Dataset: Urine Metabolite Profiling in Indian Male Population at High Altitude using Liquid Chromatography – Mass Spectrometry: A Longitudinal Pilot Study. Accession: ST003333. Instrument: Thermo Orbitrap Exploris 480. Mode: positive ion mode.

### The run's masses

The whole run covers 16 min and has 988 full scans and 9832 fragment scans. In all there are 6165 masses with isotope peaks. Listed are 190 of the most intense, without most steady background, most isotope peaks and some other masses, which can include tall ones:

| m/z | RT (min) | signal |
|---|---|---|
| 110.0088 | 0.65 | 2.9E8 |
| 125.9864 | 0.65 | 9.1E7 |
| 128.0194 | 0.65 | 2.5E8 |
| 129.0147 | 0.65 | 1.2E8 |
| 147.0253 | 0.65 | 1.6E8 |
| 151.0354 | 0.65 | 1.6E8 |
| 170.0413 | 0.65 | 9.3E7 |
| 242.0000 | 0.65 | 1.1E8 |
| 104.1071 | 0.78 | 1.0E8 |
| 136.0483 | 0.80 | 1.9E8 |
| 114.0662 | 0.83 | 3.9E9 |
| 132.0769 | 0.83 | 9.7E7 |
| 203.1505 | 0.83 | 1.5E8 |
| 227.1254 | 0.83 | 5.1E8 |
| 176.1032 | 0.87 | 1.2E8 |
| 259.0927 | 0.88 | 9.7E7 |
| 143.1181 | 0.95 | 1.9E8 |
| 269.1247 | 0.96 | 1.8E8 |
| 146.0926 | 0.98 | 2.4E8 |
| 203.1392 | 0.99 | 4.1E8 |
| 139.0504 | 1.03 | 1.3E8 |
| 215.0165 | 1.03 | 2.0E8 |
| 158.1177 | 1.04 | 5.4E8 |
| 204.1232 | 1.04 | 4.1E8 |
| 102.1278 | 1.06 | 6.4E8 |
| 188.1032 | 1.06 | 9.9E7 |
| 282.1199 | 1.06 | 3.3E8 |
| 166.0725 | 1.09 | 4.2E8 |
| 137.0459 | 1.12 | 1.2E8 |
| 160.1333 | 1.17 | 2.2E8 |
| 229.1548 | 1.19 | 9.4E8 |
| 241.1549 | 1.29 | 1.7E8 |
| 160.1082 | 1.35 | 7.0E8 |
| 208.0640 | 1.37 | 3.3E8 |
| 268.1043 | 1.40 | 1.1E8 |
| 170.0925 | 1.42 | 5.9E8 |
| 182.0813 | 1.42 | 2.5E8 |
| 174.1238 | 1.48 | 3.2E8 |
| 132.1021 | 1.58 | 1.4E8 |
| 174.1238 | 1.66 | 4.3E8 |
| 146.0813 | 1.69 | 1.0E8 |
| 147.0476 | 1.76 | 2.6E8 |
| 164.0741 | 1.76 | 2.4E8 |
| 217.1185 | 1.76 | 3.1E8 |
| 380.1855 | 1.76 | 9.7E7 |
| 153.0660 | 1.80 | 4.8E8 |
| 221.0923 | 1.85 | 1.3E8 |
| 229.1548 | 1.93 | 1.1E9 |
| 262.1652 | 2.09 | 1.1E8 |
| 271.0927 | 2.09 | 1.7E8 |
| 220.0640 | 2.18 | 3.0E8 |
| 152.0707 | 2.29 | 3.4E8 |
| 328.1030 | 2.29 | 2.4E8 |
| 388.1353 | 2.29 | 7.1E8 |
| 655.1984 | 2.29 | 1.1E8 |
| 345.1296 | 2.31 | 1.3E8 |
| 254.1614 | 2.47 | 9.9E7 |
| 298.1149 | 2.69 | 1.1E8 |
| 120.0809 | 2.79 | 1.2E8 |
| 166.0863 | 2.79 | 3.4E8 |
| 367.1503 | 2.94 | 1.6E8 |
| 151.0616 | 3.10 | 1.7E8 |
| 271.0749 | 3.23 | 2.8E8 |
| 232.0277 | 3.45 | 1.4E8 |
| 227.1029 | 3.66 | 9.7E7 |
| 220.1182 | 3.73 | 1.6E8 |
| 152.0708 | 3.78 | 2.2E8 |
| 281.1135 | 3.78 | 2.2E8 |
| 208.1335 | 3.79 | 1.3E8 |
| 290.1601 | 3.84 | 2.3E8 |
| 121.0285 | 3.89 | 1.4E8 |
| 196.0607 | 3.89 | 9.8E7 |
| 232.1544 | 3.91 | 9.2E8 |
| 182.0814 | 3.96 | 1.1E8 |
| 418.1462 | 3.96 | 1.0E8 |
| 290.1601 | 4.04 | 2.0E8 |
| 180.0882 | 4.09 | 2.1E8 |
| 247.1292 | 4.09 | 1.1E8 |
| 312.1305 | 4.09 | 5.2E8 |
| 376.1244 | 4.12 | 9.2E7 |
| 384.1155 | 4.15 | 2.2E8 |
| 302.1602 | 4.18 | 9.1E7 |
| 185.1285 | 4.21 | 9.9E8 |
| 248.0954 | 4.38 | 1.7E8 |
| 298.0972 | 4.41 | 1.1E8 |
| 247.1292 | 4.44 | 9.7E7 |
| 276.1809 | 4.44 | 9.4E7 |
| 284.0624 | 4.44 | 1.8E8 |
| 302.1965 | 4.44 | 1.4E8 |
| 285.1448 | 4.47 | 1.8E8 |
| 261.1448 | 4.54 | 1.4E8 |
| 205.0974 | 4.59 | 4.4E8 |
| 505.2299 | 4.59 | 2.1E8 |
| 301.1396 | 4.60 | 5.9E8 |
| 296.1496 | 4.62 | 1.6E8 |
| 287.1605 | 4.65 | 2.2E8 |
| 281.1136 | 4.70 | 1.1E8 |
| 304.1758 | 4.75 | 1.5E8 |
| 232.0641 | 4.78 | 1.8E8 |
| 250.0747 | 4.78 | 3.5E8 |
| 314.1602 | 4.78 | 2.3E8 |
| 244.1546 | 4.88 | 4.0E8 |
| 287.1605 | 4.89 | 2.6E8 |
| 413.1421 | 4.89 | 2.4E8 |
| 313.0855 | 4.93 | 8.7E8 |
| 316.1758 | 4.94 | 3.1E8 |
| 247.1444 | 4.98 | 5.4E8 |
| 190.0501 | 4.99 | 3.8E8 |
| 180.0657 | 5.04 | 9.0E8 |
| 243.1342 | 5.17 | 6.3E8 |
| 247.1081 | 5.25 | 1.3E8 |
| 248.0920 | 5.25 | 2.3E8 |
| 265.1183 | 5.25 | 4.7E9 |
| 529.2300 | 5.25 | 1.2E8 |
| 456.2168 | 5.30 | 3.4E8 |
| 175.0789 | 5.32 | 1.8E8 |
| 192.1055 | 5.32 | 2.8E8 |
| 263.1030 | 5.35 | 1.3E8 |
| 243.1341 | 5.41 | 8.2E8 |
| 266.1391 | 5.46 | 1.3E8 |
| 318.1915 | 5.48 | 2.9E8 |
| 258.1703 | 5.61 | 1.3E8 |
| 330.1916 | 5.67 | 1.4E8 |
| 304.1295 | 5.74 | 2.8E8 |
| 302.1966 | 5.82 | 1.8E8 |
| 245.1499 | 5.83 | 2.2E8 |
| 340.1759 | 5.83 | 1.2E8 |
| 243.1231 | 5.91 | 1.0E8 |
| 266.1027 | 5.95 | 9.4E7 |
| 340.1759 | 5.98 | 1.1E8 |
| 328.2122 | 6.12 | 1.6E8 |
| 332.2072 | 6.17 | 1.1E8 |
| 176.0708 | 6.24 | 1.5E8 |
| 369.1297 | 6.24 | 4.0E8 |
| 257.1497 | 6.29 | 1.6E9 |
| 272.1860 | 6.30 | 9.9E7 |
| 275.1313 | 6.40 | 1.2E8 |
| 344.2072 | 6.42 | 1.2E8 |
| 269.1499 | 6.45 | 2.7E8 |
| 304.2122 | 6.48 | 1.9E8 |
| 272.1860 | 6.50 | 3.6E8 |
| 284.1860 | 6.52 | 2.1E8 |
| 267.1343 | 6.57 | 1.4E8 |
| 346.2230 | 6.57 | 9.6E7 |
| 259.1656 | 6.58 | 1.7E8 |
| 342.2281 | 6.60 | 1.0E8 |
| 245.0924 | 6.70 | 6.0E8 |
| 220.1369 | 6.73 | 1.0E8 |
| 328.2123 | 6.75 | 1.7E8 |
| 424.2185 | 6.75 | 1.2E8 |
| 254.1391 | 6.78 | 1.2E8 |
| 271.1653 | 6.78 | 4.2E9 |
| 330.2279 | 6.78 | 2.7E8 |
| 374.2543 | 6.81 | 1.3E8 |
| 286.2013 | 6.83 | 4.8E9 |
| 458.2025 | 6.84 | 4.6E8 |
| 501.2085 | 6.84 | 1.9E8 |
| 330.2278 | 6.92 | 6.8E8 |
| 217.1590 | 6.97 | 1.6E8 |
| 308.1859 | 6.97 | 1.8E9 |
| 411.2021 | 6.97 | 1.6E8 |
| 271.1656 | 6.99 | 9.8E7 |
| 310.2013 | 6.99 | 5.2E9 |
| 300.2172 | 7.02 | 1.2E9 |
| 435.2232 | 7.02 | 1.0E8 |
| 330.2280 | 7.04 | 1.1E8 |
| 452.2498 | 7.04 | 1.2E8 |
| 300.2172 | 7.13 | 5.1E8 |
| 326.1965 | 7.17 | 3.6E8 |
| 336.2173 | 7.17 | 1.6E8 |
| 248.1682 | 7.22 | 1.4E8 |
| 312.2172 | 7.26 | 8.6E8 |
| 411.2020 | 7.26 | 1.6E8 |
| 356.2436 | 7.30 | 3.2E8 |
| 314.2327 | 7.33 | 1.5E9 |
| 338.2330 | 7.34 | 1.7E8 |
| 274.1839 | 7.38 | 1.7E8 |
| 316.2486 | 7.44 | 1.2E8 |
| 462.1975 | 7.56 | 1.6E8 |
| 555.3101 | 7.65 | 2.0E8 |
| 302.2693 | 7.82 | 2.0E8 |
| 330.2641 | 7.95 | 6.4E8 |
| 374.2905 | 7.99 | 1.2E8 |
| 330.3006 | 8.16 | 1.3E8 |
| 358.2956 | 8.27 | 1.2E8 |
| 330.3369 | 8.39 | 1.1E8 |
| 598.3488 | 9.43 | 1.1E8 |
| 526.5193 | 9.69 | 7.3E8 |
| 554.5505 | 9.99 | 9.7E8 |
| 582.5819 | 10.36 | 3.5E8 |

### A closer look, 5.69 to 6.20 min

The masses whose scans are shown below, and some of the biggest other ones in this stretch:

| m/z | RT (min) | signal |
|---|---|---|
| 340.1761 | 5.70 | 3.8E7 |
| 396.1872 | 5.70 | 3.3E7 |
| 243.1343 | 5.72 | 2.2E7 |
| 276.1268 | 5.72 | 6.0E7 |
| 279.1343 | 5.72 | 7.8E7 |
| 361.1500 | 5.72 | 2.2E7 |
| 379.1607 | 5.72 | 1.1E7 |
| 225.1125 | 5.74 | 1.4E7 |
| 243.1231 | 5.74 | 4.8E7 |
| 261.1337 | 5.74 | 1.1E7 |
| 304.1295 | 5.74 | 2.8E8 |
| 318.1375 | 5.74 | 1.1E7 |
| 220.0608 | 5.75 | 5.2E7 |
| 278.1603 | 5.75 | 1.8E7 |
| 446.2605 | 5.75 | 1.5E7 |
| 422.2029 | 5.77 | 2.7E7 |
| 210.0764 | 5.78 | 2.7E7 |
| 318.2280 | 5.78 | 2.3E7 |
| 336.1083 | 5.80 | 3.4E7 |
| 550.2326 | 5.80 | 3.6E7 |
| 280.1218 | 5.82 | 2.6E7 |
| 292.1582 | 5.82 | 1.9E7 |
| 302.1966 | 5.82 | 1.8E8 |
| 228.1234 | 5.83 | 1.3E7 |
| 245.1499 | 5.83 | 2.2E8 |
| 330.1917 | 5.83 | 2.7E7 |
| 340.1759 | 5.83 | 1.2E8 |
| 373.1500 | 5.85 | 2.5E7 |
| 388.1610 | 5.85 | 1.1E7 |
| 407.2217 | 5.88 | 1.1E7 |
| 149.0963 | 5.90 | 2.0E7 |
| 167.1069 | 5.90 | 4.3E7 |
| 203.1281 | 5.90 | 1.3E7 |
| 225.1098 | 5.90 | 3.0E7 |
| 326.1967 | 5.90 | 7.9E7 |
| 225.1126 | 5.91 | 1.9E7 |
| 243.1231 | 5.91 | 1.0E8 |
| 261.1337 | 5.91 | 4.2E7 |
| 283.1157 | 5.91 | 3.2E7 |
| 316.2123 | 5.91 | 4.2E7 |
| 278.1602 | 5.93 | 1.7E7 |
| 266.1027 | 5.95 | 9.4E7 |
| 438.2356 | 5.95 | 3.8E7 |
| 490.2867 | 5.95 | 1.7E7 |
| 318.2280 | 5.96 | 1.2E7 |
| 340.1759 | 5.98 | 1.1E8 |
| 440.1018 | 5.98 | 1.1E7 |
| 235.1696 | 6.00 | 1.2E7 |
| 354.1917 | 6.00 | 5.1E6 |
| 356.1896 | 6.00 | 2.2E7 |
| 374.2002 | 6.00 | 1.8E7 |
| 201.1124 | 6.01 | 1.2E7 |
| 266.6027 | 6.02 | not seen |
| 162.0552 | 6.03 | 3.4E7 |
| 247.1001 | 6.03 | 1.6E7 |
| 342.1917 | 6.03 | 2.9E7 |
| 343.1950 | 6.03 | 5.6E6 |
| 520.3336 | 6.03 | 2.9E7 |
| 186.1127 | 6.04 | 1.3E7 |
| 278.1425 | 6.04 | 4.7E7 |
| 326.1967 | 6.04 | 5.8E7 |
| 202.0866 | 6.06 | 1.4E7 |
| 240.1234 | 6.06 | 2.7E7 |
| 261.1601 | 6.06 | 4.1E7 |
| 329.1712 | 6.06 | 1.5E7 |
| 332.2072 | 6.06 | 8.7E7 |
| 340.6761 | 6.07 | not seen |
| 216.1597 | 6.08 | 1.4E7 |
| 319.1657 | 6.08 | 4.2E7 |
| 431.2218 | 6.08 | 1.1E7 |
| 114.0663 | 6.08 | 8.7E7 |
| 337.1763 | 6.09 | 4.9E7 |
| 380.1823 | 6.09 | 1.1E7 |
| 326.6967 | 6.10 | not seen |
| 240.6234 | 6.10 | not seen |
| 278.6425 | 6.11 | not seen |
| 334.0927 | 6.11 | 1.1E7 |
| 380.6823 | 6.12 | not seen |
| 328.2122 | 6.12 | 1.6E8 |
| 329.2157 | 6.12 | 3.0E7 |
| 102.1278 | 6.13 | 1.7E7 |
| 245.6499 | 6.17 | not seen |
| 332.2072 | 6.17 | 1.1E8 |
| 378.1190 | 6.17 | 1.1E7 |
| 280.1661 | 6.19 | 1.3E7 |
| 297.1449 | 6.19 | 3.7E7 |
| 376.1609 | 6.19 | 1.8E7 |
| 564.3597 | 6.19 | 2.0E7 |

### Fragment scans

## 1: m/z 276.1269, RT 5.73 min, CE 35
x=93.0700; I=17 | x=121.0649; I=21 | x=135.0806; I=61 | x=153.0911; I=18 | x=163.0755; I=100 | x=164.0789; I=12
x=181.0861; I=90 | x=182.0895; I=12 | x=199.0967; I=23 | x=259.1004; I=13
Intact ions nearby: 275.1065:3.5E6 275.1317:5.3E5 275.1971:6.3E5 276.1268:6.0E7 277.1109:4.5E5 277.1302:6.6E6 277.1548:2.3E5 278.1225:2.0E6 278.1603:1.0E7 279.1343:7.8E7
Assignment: Composition C12H22NO4S+; not identified further. Confidence 0.99.
Annotated peaks: 259.1004: C12H19O4S+ | 199.0967: C10H15O4+ | 181.0861: C10H13O3+ | 163.0755: C10H11O2+ | 153.0911: C9H13O2+ | 135.0806: C9H11O+ | 121.0649: C8H9O+ | 93.0700: C7H9+

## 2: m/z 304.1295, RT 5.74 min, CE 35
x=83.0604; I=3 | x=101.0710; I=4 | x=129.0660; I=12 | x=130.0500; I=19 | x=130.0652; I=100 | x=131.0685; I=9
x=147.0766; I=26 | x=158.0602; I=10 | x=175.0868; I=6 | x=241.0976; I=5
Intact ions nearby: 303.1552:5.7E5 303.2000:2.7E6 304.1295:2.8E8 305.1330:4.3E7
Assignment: [M+H]+ of C15H17N3O4, probably indol-3-ylacetylglutamine, NC(=O)CCC(NC(=O)Cc1c[nH]c2ccccc12)C(=O)O. Confidence 0.72. Likely class: Carboxylic acids and derivatives.
Annotated peaks: 241.0976: C14H13N2O2+ | 175.0868: C10H11N2O+ (piece *NC(=O)Cc1c[nH]c2ccccc12) | 158.0602: C10H8NO+ (piece *C(=O)Cc1c[nH]c2ccccc12) | 147.0766: C5H11N2O3+ (piece *NC(CCC(N)=O)C(=O)O) | 130.0652: C9H8N+ indolylmethyl (quinolinium) | 130.0500: C5H8NO3+ (piece *C(CCC(N)=O)C(=O)O) | 129.0660: C5H9N2O2+
Possible structures for C15H17N3O4 [M+H]+ (probability): indol-3-ylacetylglutamine, NC(=O)CCC(NC(=O)Cc1c[nH]c2ccccc12)C(=O)O (0.72) | not listed (0.28)

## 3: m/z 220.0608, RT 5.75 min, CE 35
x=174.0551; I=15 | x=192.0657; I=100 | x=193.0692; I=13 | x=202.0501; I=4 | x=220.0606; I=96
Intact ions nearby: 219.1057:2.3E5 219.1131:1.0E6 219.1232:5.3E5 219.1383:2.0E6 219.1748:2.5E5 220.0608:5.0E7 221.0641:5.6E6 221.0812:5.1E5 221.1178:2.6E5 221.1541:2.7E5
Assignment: Tentatively 4-hydroxy-8-methoxyquinoline-2-carboxylic acid, COc1cccc2c(O)cc(C(=O)O)nc12 (C11H9NO4, [M+H]+). Confidence 0.56. Likely class: Quinolines and derivatives.
Annotated peaks: 220.0606: C11H10NO4+ (precursor) | 202.0501: C11H8NO3+ | 192.0657: C10H10NO3+ | 174.0551: C10H8NO2+
Possible structures for C11H9NO4 [M+H]+ (probability): 4-hydroxy-8-methoxyquinoline-2-carboxylic acid, COc1cccc2c(O)cc(C(=O)O)nc12 (0.56) | not listed (0.44)

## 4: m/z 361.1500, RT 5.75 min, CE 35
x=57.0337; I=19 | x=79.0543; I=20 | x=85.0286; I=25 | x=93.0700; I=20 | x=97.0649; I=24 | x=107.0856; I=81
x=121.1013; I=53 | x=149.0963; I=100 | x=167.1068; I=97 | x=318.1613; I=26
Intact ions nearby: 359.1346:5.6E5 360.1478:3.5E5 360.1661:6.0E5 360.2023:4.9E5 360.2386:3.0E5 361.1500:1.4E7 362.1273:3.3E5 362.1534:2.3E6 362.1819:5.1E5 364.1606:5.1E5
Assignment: Tentative composition C16H25O9+. Confidence 0.77.
Annotated peaks: 167.1068: C10H15O2+ | 149.0963: C10H13O+ | 121.1013: C9H13+ | 107.0856: C8H11+ | 97.0649: C6H9O+ | 93.0700: C7H9+ | 85.0286: C4H5O2+ | 79.0543: C6H7+ | 57.0337: C3H5O+

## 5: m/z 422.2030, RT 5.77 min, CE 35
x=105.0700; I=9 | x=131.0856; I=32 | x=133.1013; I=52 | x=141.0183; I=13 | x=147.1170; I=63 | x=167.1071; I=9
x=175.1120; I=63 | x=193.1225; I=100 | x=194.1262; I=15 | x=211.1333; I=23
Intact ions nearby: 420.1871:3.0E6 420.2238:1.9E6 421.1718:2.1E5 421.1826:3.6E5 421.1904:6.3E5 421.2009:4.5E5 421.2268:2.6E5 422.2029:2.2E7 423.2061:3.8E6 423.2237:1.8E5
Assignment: Ion C18H32NO10+, likely [M+NH4]+ of C18H28O10; structure open. Confidence 0.97.
Annotated peaks: 211.1333: C12H19O3+ | 193.1225: C12H17O2+ | 175.1120: C12H15O+ | 167.1071: C10H15O2+ | 147.1170: C11H15+ | 141.0183: C6H5O4+ | 133.1013: C10H13+ | 131.0856: C10H11+ | 105.0700: C8H9+

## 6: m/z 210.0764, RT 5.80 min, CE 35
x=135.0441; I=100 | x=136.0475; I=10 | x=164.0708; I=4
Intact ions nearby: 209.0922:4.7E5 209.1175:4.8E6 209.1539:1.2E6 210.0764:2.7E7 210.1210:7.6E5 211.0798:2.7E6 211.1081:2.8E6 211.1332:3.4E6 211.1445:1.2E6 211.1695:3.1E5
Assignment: Composition C10H12NO4+; not identified further. Confidence 1.00.
Annotated peaks: 135.0441: C8H7O2+

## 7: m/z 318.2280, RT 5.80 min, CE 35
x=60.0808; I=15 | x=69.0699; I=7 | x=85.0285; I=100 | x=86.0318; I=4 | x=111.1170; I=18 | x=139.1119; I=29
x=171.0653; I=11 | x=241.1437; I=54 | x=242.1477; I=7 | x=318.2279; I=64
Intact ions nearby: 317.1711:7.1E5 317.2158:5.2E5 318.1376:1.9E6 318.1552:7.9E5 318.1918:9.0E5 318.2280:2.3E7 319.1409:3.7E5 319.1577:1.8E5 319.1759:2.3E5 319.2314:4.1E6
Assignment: Level 3: CAR 9:0;O | C16H31NO5 | [M+H]+.
Annotated peaks: 318.2279: C16H32NO5+ (precursor) | 241.1437: C13H21O4+ | 171.0653: C8H11O4+ | 139.1119: C9H15O+ | 111.1170: C8H15+ | 85.0285: C4H5O2+ | 69.0699: C5H9+ | 60.0808: C3H10N+

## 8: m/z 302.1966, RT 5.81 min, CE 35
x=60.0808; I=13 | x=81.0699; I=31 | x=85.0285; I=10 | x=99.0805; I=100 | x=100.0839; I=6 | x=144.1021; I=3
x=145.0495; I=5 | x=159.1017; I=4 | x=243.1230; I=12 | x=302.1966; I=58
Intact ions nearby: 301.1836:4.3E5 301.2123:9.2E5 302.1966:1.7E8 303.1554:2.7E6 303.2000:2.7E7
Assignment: Ion C15H28NO5+, likely [M+H]+ of C15H27NO5; structure open. Confidence 0.94.
Annotated peaks: 302.1966: C15H28NO5+ (precursor) | 243.1230: C12H19O5+ | 145.0495: C6H9O4+ | 99.0805: C6H11O+ | 85.0285: C4H5O2+ | 81.0699: C6H9+ | 60.0808: C3H10N+
Possible structures for C15H27NO5 [M+H]+ (probability): CC1CCCC(CC(=O)OC(CC(=O)[O-])C[N+](C)(C)C)O1 (in silico) (0.12) | CCC1CCC(CC(=O)OC(CC(=O)[O-])C[N+](C)(C)C)O1 (in silico) (0.03) | not listed (0.85)

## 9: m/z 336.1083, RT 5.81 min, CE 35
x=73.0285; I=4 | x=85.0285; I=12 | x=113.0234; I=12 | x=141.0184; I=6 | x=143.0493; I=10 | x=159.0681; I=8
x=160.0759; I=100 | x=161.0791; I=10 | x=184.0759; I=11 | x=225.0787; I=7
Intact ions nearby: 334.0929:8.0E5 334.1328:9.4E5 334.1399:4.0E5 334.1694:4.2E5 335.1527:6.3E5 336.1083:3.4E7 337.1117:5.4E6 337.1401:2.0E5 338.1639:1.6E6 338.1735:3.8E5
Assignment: Composition C16H18NO7+; not identified further. Confidence 1.00. Likely class: Organooxygen compounds.
Annotated peaks: 184.0759: C12H10NO+ | 160.0759: C10H10NO+ | 143.0493: C10H7O+ | 141.0184: C6H5O4+ | 113.0234: C5H5O3+ | 85.0285: C4H5O2+

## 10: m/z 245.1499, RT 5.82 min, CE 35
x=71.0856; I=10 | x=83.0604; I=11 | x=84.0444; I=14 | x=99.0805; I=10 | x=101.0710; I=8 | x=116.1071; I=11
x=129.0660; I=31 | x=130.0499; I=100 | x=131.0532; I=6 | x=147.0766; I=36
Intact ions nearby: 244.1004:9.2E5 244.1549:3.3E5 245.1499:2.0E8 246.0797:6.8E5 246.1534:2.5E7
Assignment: [M+H]+ of C11H20N2O4; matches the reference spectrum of CCCCCC(=O)NC(CCC(N)=O)C(=O)O.
Annotated peaks: 147.0766: C5H11N2O3+ (piece *NC(CCC(N)=O)C(=O)O) | 130.0499: C5H8NO3+ (piece *C(CCC(N)=O)C(=O)O) | 129.0660: C5H9N2O2+ | 116.1071: C6H14NO+ (piece *NC(=O)CCCCC) | 101.0710: C4H9N2O+ | 99.0805: C6H11O+ (piece *C(=O)CCCCC) | 84.0444: C4H6NO+ | 83.0604: C4H7N2+ | 71.0856: C5H11+ (piece *CCCCC)

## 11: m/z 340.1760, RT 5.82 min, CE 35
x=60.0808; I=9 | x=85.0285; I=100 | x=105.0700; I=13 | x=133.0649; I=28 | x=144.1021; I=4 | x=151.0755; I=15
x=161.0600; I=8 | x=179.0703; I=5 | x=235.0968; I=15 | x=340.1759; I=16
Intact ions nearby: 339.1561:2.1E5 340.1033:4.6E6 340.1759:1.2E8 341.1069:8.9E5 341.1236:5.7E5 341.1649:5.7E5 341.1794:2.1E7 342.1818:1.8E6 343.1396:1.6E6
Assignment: Composition C17H26NO6+; not identified further. Confidence 1.00. Likely class: Fatty Acyls.
Annotated peaks: 340.1759: C17H26NO6+ (precursor) | 235.0968: C13H15O4+ | 179.0703: C10H11O3+ | 161.0600: C10H9O2+ | 151.0755: C9H11O2+ | 144.1021: C7H14NO2+ | 133.0649: C9H9O+ | 105.0700: C8H9+ | 85.0285: C4H5O2+ | 60.0808: C3H10N+

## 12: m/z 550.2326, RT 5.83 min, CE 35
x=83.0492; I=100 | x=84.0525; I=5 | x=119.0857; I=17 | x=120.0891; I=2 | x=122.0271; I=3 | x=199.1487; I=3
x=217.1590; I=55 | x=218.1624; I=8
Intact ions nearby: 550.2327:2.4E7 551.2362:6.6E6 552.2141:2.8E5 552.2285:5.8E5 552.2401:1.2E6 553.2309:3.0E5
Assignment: By mass alone: 119.0857 C9H11+, 83.0492 C5H7O+.

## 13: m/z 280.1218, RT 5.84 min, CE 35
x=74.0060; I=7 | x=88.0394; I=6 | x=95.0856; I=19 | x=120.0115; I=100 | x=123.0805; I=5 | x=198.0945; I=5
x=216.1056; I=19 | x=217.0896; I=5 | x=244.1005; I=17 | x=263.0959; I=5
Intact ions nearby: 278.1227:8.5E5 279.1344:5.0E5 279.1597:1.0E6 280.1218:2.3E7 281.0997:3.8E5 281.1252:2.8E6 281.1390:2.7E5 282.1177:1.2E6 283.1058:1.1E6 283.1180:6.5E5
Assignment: Ion C11H22NO5S+, likely [M+H]+ of C11H21NO5S; structure open. Confidence 0.98. Likely class: Carboxylic acids and derivatives.
Annotated peaks: 263.0959: C11H19O5S+ | 244.1005: C11H18NO3S+ | 217.0896: C10H17O3S+ | 216.1056: C10H18NO2S+ | 198.0945: C10H16NOS+ | 123.0805: C8H11O+ | 120.0115: C3H6NO2S+ | 95.0856: C7H11+ | 88.0394: C3H6NO2+ | 74.0060: C2H4NS+
Possible structures for C11H21NO5S [M+H]+ (probability): CCCCCC(O)C(SCC(N)C(=O)O)C(=O)O (in silico) (0.15) | not listed (0.85)

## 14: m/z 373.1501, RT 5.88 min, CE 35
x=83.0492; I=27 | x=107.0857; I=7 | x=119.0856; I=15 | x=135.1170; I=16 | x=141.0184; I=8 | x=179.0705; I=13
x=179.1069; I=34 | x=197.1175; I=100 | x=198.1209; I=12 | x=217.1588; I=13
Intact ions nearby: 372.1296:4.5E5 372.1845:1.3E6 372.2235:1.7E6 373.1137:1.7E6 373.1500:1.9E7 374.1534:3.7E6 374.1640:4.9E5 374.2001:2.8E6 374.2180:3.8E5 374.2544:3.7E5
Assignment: Ion C17H25O9+, likely [M+H]+ of C17H24O9; structure open. Confidence 0.94.
Annotated peaks: 217.1588: C15H21O+ | 197.1175: C11H17O3+ | 179.1069: C11H15O2+ | 179.0705: C10H11O3+ | 141.0184: C6H5O4+ | 135.1170: C10H15+ | 119.0856: C9H11+ | 107.0857: C8H11+ | 83.0492: C5H7O+
Possible structures for C17H24O9 [M+H]+ (probability): CC1(C)CC(OC2OC(C(=O)O)C(O)C(O)C2O)CC2(C)OC(=O)C=C12 (in silico) (0.18) | not listed (0.82)

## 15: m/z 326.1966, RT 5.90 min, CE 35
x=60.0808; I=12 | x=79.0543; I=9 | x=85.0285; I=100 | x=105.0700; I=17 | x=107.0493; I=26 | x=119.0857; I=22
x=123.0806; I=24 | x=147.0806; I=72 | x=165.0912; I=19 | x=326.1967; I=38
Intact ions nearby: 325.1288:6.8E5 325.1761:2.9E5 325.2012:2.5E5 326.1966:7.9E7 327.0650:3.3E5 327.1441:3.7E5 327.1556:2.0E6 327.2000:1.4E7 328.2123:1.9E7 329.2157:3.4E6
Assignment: acylcarnitine; CAR 10:3;O; C17H27NO5; [M+H]+.
Annotated peaks: 326.1967: C17H28NO5+ (precursor) | 165.0912: C10H13O2+ | 147.0806: C10H11O+ | 123.0806: C8H11O+ | 119.0857: C9H11+ | 107.0493: C7H7O+ | 105.0700: C8H9+ | 85.0285: C4H5O2+ | 79.0543: C6H7+ | 60.0808: C3H10N+

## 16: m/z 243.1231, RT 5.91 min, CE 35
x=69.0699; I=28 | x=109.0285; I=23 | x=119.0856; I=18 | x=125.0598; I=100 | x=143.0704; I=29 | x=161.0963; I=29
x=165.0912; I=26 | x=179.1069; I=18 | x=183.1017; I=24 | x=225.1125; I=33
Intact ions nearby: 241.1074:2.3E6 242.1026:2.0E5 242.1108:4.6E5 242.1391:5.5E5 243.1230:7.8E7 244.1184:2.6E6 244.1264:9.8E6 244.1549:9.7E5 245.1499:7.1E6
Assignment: Composition C12H19O5+; not identified further. Confidence 1.00.
Annotated peaks: 225.1125: C12H17O4+ | 183.1017: C10H15O3+ | 179.1069: C11H15O2+ | 165.0912: C10H13O2+ | 161.0963: C11H13O+ | 143.0704: C7H11O3+ | 125.0598: C7H9O2+ | 119.0856: C9H11+ | 109.0285: C6H5O2+ | 69.0699: C5H9+

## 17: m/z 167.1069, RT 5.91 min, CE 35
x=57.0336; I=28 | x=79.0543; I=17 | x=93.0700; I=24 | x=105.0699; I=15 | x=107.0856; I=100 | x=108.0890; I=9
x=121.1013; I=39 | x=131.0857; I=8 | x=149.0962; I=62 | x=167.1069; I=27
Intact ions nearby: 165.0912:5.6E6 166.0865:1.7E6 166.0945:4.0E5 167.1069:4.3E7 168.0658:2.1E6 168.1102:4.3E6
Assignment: Composition C10H15O2+; not identified further. May be an in-source fragment. Confidence 1.00.
Annotated peaks: 167.1069: C10H15O2+ (precursor) | 149.0962: C10H13O+ | 131.0857: C10H11+ | 121.1013: C9H13+ | 107.0856: C8H11+ | 105.0699: C8H9+ | 93.0700: C7H9+ | 79.0543: C6H7+ | 57.0336: C3H5O+

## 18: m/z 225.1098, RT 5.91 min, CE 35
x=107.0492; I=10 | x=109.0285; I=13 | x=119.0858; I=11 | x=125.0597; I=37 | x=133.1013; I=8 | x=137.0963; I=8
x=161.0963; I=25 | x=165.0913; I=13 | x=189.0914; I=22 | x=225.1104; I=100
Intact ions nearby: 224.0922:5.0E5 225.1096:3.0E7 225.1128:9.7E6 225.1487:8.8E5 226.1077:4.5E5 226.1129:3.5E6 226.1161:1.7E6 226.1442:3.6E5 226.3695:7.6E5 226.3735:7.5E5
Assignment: Tentative composition C10H18NaO4+. This spectrum alone may not be enough to confirm it. Confidence 0.65.
Annotated peaks: 225.1104: C10H18NaO4+ (precursor) | 165.0913: C10H13O2+ | 137.0963: C9H13O+ | 133.1013: C10H13+ | 125.0597: C7H9O2+ | 119.0858: C9H11+ | 109.0285: C6H5O2+ | 107.0492: C7H7O+

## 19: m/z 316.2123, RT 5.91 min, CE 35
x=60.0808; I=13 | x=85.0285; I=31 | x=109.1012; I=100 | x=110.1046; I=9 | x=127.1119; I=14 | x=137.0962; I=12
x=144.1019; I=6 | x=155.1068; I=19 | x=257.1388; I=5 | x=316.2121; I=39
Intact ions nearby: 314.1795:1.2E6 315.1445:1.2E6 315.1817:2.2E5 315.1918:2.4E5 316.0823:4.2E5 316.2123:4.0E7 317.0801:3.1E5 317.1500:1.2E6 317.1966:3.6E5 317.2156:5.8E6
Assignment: Tentatively the lipid CAR 9:1;O (C16H29NO5, [M+H]+). Confidence 0.69.
Annotated peaks: 316.2121: C16H30NO5+ (precursor) | 257.1388: C13H21O5+ | 155.1068: C9H15O2+ | 144.1019: C7H14NO2+ | 137.0962: C9H13O+ | 127.1119: C8H15O+ | 109.1012: C8H13+ | 85.0285: C4H5O2+ | 60.0808: C3H10N+

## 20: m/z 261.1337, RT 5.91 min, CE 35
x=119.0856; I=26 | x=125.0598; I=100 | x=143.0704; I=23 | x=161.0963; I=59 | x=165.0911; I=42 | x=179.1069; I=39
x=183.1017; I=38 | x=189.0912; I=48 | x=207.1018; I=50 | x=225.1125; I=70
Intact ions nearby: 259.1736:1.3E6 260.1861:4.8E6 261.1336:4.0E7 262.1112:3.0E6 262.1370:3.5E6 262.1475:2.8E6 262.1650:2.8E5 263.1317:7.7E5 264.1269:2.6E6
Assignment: Ion C12H21O6+, likely [M+H]+ of C12H20O6; structure open. Confidence 0.95.
Annotated peaks: 225.1125: C12H17O4+ | 207.1018: C12H15O3+ | 189.0912: C12H13O2+ | 183.1017: C10H15O3+ | 179.1069: C11H15O2+ | 165.0911: C10H13O2+ | 161.0963: C11H13O+ | 143.0704: C7H11O3+ | 125.0598: C7H9O2+ | 119.0856: C9H11+

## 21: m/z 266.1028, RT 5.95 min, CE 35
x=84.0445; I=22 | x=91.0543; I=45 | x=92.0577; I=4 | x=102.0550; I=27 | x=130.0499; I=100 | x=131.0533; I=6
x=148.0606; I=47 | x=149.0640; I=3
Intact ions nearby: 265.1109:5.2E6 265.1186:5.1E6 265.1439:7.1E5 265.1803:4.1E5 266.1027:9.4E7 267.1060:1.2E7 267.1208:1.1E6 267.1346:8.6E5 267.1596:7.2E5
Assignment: [M+H]+, C13H15NO5, O=C(Cc1ccccc1)NC(CCC(=O)O)C(=O)O, N-Phenylacetylglutamic acid [level 2].
Annotated peaks: 148.0606: C5H10NO4+ (piece *NC(CCC(=O)O)C(=O)O) | 130.0499: C5H8NO3+ | 102.0550: C4H8NO2+ | 91.0543: C7H7+ benzyl/tropylium | 84.0445: C4H6NO+

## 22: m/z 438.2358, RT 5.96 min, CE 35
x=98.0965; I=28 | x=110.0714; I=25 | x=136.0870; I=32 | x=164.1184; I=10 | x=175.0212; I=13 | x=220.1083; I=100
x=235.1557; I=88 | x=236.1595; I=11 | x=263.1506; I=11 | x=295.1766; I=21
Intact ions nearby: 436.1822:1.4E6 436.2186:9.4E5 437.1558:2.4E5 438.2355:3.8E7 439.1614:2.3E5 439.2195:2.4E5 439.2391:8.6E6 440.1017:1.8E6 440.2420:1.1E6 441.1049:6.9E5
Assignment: Mass differences fit C8H13NO5 to 235.1557. By mass alone: 164.1184 C9H14N3+, 136.0870 C7H10N3+, 110.0714 C5H8N3+, 98.0965 C6H12N+.

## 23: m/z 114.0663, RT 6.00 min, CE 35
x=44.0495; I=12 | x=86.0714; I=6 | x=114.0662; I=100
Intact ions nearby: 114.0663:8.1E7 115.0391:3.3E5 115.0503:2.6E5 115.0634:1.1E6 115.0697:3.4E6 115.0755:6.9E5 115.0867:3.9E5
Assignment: [M+H]+ of C4H7N3O, probably Creatinine, CN1CC(=O)NC1=N. Confidence 0.85.
Annotated peaks: 114.0662: C4H8N3O+ (precursor) | 86.0714: C3H8N3+ | 44.0495: C2H6N+
Possible structures for C4H7N3O [M+H]+ (probability): Creatinine, CN1CC(=O)NC1=N (0.85) | not listed (0.15)

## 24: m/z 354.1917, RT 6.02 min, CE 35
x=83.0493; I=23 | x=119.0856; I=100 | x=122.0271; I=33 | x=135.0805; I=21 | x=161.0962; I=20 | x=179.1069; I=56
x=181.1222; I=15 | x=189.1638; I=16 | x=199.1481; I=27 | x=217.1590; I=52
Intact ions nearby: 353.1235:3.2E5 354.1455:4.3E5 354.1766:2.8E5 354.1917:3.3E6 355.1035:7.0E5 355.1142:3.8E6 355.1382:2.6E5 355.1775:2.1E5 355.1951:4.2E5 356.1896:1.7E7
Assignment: Tentative composition C18H28NO6+. This spectrum alone may not be enough to confirm it. Confidence 0.62.
Annotated peaks: 217.1590: C15H21O+ | 199.1481: C15H19+ | 189.1638: C14H21+ | 181.1222: C11H17O2+ | 179.1069: C11H15O2+ | 161.0962: C11H13O+ | 135.0805: C9H11O+ | 119.0856: C9H11+ | 83.0493: C5H7O+

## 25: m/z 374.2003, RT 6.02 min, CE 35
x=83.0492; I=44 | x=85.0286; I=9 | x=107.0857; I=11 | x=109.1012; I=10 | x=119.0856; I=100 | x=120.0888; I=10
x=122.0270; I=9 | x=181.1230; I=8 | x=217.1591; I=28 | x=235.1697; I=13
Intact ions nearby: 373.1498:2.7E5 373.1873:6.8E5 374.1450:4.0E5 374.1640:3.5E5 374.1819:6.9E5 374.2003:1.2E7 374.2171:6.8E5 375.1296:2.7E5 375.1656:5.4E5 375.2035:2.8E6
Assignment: Formula candidates: C18H32NO5S+, score 0.74. If right, neutral C18H31NO5S, [M+H]+. Under C18H32NO5S+: assigned product ions: 235.1697 C15H23O2+, 217.1591 C15H21O+, 181.1230 C11H17O2+, 122.0270 C3H8NO2S+, 119.0856 C9H11+, 109.1012 C8H13+, 107.0857 C8H11+, 85.0286 C4H5O2+, 83.0492 C5H7O+.

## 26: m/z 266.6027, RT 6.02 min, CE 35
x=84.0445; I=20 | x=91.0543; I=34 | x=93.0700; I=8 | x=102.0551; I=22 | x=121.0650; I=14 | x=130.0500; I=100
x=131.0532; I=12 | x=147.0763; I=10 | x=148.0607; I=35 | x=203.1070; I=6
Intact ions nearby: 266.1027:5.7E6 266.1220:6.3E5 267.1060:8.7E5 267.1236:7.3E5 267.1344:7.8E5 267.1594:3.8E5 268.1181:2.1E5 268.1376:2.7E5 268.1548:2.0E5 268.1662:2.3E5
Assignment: Unknown.

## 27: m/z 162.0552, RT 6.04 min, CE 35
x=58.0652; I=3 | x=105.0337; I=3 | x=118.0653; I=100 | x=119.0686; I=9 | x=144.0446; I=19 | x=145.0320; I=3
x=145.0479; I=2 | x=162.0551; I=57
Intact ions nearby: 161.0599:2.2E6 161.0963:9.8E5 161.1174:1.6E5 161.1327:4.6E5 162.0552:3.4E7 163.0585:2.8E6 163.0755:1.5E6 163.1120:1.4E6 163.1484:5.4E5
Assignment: Composition C9H8NO2+; not identified further. Confidence 1.00. Likely class: Indoles and derivatives.
Annotated peaks: 162.0551: C9H8NO2+ (precursor) | 144.0446: C9H6NO+ | 118.0653: C8H8N+

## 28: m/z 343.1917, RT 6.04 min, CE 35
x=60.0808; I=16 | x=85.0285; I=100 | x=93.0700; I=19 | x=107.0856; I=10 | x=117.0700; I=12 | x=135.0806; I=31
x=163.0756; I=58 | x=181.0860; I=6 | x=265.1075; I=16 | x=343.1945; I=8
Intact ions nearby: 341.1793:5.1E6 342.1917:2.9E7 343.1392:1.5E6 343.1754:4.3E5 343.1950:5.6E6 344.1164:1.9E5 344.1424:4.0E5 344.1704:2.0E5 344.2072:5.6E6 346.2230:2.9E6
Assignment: By mass alone: 135.0806 C9H11O+, 117.0700 C9H9+, 107.0856 C8H11+, 93.0700 C7H9+, 85.0285 C4H5O2+, 60.0808 C3H10N+.

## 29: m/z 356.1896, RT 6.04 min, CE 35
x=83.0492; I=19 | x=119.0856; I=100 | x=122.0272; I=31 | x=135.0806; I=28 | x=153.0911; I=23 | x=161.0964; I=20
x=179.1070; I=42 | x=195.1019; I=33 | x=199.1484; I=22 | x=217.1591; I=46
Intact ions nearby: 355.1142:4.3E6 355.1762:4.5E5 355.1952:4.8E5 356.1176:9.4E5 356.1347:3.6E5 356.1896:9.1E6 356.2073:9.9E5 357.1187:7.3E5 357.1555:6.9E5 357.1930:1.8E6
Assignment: Formula C18H29NO4S ([M+H]+), rings plus double bonds: 5. No structure assigned.
Annotated peaks: 217.1591: C15H21O+ | 199.1484: C15H19+ | 195.1019: C11H15O3+ | 179.1070: C11H15O2+ | 161.0964: C11H13O+ | 153.0911: C9H13O2+ | 135.0806: C9H11O+ | 122.0272: C3H8NO2S+ | 119.0856: C9H11+ | 83.0492: C5H7O+

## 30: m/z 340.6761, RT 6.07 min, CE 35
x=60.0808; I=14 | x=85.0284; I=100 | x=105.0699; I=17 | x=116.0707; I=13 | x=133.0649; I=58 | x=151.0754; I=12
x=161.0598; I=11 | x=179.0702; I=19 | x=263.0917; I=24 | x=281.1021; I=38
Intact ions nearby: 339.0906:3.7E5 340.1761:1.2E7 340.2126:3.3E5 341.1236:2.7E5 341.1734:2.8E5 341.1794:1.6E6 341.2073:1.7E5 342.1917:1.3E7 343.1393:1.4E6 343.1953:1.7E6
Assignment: By mass alone: 116.0707 C5H10NO2+, 105.0699 C8H9+, 85.0284 C4H5O2+, 60.0808 C3H10N+.

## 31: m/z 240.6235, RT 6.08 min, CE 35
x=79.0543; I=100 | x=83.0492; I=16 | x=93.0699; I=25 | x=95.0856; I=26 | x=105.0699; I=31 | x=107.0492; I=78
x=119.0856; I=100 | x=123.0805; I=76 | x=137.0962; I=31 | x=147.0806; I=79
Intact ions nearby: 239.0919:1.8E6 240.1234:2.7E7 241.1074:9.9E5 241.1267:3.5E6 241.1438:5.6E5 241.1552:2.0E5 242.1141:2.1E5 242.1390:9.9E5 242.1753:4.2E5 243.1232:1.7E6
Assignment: Unassigned.

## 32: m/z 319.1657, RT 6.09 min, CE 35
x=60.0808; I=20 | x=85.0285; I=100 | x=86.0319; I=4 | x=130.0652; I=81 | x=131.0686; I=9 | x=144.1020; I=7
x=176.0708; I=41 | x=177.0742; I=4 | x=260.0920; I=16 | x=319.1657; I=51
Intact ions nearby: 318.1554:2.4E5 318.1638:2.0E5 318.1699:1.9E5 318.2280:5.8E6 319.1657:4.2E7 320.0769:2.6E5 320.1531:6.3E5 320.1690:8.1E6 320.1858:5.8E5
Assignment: Tentatively C[N+](C)(C)CC(CC(=O)[O-])OC(=O)Cc1c[nH]c2ccccc12 (C17H22N2O4, [M+H]+). Confidence 0.62. Likely class: Indoles and derivatives.
Annotated peaks: 319.1657: C17H23N2O4+ (precursor) | 260.0920: C14H14NO4+ | 176.0708: C10H10NO2+ | 144.1020: C7H14NO2+ | 130.0652: C9H8N+ | 85.0285: C4H5O2+ | 60.0808: C3H10N+
Possible structures for C17H22N2O4 [M+H]+ (probability): C[N+](C)(C)CC(CC(=O)[O-])OC(=O)Cc1c[nH]c2ccccc12 (0.62) | not listed (0.38)

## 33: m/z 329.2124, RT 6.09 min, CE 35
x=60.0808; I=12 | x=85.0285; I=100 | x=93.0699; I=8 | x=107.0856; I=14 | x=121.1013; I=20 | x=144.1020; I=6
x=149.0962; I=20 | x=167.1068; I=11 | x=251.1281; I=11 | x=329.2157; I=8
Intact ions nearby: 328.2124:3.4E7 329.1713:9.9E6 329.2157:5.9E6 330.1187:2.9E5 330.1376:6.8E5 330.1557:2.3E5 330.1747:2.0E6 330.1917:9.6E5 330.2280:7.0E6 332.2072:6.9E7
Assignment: By mass alone: 167.1068 C10H15O2+, 149.0962 C10H13O+, 121.1013 C9H13+, 107.0856 C8H11+, 93.0699 C7H9+, 85.0285 C4H5O2+, 60.0808 C3H10N+. The spectrum may be mixed.

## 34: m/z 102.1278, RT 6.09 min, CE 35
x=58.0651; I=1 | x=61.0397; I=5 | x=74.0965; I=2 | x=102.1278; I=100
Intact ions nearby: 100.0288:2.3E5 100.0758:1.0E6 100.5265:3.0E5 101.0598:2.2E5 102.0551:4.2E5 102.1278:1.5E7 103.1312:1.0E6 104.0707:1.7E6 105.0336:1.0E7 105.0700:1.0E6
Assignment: Composition C6H16N+; not identified further.

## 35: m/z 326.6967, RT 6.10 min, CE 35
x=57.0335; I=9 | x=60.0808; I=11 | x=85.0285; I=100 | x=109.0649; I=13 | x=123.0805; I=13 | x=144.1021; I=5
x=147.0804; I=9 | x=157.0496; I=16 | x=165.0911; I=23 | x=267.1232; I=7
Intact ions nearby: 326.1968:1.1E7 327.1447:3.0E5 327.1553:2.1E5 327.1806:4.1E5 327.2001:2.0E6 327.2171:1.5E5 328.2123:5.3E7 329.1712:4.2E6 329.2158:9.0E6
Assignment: By mass alone: 123.0805 C8H11O+, 109.0649 C7H9O+, 85.0285 C4H5O2+, 60.0808 C3H10N+, 57.0335 C3H5O+.

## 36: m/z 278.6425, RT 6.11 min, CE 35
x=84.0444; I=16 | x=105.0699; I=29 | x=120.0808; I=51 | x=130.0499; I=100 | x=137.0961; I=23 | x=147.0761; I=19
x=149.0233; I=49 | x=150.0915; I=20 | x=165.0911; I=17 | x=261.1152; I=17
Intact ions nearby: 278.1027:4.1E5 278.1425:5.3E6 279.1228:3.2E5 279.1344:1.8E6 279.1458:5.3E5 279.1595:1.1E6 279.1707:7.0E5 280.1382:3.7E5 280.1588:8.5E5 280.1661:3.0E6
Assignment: No annotation.

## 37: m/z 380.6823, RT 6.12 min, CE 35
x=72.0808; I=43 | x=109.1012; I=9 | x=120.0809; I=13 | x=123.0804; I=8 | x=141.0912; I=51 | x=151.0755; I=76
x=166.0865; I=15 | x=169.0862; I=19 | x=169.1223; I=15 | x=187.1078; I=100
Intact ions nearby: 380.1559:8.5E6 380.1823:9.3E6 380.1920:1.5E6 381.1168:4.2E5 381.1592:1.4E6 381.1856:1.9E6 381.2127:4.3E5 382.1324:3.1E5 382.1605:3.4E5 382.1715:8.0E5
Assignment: By mass alone: 169.1223 C10H17O2+, 169.0862 C9H13O3+, 166.0865 C9H12NO2+, 151.0755 C9H11O2+, 141.0912 C8H13O2+, 123.0804 C8H11O+, 120.0809 C8H10N+, 109.1012 C8H13+, 72.0808 C4H10N+.

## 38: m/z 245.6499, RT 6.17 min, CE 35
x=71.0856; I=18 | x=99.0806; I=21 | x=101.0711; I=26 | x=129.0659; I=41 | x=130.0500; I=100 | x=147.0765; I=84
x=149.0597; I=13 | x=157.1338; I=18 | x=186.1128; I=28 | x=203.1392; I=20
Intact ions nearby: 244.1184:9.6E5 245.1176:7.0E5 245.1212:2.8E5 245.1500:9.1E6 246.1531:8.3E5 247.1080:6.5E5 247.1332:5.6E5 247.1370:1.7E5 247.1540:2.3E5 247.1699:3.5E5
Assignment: Unassigned.

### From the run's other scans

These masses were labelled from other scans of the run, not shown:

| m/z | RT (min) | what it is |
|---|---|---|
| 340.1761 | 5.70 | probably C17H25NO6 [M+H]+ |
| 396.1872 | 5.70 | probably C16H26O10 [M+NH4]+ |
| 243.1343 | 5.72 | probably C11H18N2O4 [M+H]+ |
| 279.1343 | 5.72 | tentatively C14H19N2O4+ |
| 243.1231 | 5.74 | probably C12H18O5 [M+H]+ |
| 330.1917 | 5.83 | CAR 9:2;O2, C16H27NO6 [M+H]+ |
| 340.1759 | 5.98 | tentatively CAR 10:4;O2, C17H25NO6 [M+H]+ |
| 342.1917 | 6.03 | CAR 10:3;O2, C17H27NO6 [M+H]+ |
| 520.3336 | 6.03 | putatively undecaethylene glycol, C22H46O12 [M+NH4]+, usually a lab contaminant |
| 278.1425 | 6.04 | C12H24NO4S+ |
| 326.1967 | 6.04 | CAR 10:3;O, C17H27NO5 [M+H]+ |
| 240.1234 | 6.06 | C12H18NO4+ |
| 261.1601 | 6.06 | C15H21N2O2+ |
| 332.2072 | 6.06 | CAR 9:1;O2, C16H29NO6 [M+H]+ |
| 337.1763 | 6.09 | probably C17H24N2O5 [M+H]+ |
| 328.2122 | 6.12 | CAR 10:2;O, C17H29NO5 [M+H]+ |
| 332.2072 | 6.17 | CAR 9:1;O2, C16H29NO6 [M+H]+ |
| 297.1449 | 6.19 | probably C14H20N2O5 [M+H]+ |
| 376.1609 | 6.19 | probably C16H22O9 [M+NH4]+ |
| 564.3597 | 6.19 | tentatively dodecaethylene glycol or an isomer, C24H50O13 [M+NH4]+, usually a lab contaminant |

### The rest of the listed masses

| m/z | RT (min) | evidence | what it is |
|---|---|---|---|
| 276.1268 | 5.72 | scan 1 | C12H22NO4S+ |
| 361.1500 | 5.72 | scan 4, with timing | probably [M+H-H2O]+ of the molecule that gives 396.1872 (C16H26O10) |
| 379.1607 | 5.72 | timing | probably [M+H]+ of the molecule that gives 396.1872 (C16H26O10) |
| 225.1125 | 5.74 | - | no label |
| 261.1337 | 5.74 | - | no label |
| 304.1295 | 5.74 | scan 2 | likely indol-3-ylacetylglutamine, C15H17N3O4 [M+H]+ |
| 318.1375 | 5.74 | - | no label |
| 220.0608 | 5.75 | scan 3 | tentatively 4-hydroxy-8-methoxyquinoline-2-carboxylic acid, C11H9NO4 [M+H]+ |
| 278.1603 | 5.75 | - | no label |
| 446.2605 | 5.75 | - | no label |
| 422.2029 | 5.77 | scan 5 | probably C18H28O10 [M+NH4]+ |
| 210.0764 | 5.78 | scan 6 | C10H12NO4+ |
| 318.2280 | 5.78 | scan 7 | CAR 9:0;O, C16H31NO5 [M+H]+ |
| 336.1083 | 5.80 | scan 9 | C16H18NO7+ |
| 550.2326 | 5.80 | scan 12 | no label |
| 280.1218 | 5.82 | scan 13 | probably C11H21NO5S [M+H]+ |
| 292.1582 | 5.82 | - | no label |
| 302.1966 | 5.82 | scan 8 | probably C15H27NO5 [M+H]+ |
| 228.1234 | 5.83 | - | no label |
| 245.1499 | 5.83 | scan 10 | putatively CCCCCC(=O)NC(CCC(N)=O)C(=O)O, C11H20N2O4 [M+H]+ |
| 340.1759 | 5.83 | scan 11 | C17H26NO6+ |
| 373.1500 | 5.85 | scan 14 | probably C17H24O9 [M+H]+ |
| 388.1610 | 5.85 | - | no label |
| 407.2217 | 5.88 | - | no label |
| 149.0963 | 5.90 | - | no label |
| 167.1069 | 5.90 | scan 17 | C10H15O2+ |
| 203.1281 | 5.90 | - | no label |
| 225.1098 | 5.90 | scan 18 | tentatively C10H18NaO4+ |
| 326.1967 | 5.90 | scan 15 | CAR 10:3;O, C17H27NO5 [M+H]+ |
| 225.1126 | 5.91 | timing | probably [M+H-2H2O]+ of the molecule that gives 261.1337 (C12H20O6) |
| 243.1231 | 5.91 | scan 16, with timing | probably [M+H-H2O]+ of the molecule that gives 261.1337 (C12H20O6) |
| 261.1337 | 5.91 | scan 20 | probably C12H20O6 [M+H]+ |
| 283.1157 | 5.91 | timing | probably [M+Na]+ of the molecule that gives 261.1337 (C12H20O6) |
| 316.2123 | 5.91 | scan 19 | tentatively CAR 9:1;O, C16H29NO5 [M+H]+ |
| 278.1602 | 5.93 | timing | probably [M+NH4]+ of the molecule that gives 261.1337 (C12H20O6) |
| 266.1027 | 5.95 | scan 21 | putatively N-Phenylacetylglutamic acid, C13H15NO5 [M+H]+ |
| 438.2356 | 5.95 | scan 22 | no label |
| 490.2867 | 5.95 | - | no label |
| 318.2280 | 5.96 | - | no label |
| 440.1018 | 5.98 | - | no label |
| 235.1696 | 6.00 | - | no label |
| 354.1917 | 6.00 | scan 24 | tentatively C18H28NO6+ |
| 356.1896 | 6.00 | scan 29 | probably C18H29NO4S [M+H]+ |
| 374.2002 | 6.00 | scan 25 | no label |
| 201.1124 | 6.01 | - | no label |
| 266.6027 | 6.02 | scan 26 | no label |
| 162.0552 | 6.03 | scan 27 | C9H8NO2+ |
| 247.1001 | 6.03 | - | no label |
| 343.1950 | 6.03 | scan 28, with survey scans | probably an isotope peak of 342.1917 |
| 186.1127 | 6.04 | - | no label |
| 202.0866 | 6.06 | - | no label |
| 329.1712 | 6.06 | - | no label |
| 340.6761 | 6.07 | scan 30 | no label |
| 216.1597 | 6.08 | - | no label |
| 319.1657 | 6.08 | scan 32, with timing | tentatively C[N+](C)(C)CC(CC(=O)[O-])OC(=O)Cc1c[nH]c2ccccc12, C17H22N2O4 [M+H]+, though it may just be [M+H-H2O]+ of the molecule that gives 337.1763 (C17H24N2O5) |
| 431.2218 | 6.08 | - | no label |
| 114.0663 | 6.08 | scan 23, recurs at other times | likely Creatinine, C4H7N3O [M+H]+ (perhaps background, or a peak's tail) |
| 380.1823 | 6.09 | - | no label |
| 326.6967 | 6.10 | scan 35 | no label |
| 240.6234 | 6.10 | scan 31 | no label |
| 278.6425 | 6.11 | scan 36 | no label |
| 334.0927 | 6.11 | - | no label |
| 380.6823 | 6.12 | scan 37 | no label |
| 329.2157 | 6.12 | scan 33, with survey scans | probably an isotope peak of 328.2122 |
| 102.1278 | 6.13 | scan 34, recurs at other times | probably C6H16N+ (perhaps background, or a peak's tail) |
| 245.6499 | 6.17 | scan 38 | no label |
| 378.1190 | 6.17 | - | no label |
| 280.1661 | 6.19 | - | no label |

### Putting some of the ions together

- At 5.70 min, 3 masses probably come from one molecule, C16H26O10: 396.1872 [M+NH4]+, 379.1607 [M+H]+ and 361.1500 [M+H-H2O]+.
- At 5.91 min, 5 masses probably come from one molecule, C12H20O6: 261.1337 [M+H]+, 283.1157 [M+Na]+, 278.1602 [M+NH4]+, 243.1231 [M+H-H2O]+ and 225.1126 [M+H-2H2O]+.